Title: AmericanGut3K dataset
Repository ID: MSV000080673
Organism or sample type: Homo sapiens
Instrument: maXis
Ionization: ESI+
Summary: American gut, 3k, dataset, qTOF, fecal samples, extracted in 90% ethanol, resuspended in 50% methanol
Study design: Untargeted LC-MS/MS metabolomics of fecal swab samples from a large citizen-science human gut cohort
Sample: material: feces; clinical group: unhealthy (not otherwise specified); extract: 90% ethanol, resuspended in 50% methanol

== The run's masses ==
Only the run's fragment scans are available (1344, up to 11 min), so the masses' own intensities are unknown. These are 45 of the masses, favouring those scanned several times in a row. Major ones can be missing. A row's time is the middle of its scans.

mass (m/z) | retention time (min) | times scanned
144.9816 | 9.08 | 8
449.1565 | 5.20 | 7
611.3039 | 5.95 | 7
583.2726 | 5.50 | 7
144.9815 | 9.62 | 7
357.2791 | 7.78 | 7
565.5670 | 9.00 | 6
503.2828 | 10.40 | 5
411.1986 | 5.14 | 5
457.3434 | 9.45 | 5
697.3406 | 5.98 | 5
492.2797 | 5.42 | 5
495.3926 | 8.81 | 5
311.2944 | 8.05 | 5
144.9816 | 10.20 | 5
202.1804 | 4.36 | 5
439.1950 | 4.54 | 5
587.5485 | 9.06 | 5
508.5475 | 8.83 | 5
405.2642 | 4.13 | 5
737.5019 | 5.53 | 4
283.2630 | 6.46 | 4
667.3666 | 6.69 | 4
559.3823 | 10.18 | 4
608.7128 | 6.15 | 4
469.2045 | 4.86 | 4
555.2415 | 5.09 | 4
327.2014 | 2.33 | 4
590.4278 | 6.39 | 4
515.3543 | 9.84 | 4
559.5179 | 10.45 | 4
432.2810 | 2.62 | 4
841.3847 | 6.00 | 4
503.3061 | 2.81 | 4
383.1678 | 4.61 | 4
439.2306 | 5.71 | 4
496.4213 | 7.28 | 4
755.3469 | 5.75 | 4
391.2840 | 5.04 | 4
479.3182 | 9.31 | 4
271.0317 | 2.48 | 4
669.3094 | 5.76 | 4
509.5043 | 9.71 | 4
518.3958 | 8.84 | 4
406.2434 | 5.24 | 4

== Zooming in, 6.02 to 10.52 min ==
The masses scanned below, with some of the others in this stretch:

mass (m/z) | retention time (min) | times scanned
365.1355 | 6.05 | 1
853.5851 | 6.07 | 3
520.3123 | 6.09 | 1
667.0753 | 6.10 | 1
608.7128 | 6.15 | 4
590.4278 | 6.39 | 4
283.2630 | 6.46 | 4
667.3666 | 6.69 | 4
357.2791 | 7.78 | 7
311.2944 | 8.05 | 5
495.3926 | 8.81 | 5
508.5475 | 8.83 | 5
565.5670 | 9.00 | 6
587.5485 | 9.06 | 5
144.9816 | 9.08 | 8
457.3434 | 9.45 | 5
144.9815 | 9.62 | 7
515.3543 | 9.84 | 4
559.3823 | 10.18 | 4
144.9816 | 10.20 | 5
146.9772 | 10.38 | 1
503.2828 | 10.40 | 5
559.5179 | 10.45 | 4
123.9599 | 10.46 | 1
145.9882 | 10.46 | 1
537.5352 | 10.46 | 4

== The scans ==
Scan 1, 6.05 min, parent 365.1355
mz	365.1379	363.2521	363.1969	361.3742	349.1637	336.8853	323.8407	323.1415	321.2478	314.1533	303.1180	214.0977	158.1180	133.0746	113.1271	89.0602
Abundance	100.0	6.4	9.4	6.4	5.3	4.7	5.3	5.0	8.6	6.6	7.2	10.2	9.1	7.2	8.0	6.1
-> The ion is C20H22NaO5+. Another ion of the same compound would help confirm this.

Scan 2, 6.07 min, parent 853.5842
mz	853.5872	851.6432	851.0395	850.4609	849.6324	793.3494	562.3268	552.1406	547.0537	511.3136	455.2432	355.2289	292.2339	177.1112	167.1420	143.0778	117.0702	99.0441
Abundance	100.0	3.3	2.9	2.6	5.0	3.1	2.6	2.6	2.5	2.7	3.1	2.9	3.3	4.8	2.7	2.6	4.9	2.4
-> Best ion formula, uncertain: C42H86NaO15+. Another ion of the same compound would help confirm this.

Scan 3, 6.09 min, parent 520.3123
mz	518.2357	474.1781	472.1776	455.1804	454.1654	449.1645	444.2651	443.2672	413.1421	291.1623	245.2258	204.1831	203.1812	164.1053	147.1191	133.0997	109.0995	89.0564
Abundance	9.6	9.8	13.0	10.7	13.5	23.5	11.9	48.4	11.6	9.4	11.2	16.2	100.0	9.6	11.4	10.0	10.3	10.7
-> The ion is C25H46NO10+. This scan alone may not settle the call.

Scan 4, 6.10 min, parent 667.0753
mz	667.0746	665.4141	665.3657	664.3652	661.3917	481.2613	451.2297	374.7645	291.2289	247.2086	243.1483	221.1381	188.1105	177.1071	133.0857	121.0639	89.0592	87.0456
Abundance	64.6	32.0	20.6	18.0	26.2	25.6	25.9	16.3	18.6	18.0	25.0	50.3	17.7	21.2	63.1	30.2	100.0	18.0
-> Fragments with one fitting formula: 89.0592 C4H9O2+. Often a marker: 89.0592 (polyethylene glycol unit); isomers are possible. No formula scored well. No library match.

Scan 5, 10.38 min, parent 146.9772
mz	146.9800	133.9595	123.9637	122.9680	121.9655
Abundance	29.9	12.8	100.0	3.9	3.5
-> Likely inorganic or metal-containing ion. (p = 0.80)

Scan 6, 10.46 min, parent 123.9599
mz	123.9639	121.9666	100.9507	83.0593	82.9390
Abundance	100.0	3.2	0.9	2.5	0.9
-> Likely inorganic or metal-containing ion. (p = 0.80)

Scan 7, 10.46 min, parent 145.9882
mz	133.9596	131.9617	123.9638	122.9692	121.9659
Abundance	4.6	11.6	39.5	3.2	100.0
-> Likely inorganic or metal-containing ion. (p = 0.80)

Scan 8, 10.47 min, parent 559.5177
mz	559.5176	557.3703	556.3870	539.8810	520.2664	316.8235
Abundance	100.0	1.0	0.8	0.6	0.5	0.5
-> Best ion formula, uncertain: C34H68N2NaO2+. Another ion of the same compound would help confirm this.

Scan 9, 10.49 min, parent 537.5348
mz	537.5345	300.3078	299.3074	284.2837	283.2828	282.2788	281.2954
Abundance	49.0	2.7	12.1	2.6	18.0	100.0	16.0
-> [M+H]+ of C34H68N2O2; a weak lead is N-[2-(hexadecanoylamino)ethyl]hexadecanamide, CCCCCCCCCCCCCCCC(=O)NCCNC(=O)CCCCCCCCCCCCCCC or something close to it. (p = 0.68). Likely class: Fatty Acyls.
Peak assignments:
- 537.5345 precursor
- 282.2788 C18H36NO+
- 281.2954 C18H37N2+

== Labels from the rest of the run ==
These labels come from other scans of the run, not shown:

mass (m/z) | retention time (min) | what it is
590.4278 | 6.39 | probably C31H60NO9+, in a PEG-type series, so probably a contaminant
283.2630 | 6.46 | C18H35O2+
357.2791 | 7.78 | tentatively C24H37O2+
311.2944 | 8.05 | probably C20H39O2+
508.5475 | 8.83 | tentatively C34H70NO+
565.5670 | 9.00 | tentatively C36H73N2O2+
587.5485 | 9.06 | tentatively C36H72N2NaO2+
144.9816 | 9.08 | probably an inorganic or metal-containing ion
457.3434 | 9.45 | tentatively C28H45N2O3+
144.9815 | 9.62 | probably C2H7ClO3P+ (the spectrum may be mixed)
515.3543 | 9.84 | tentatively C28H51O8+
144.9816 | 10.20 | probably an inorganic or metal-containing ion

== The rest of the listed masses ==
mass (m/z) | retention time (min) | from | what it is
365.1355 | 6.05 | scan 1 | probably C20H22NaO5+
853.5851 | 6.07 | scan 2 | tentatively C42H86NaO15+
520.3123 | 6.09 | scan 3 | probably C25H46NO10+
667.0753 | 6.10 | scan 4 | unlabelled
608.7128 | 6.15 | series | probably a PEG-type polymer or detergent, one of a series 44.026 Da apart in neutral mass
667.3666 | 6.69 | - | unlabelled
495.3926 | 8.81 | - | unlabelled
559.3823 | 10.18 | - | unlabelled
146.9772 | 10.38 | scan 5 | probably an inorganic or metal-containing ion
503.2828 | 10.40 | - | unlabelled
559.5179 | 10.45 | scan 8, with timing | probably [M+Na]+ of the molecule that gives 537.5352 (tentatively N-[2-(hexadecanoylamino)ethyl]hexadecanamide or an isomer), usually a lab contaminant
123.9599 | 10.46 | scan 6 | probably an inorganic or metal-containing ion
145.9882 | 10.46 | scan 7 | probably an inorganic or metal-containing ion
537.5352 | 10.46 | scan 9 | tentatively N-[2-(hexadecanoylamino)ethyl]hexadecanamide or an isomer, C34H68N2O2 [M+H]+, usually a lab contaminant

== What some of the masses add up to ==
- At 10.46 min, 2 masses probably come from one molecule, tentatively N-[2-(hexadecanoylamino)ethyl]hexadecanamide or an isomer (C34H68N2O2), usually a lab contaminant: 537.5352 [M+H]+ and 559.5179 [M+Na]+.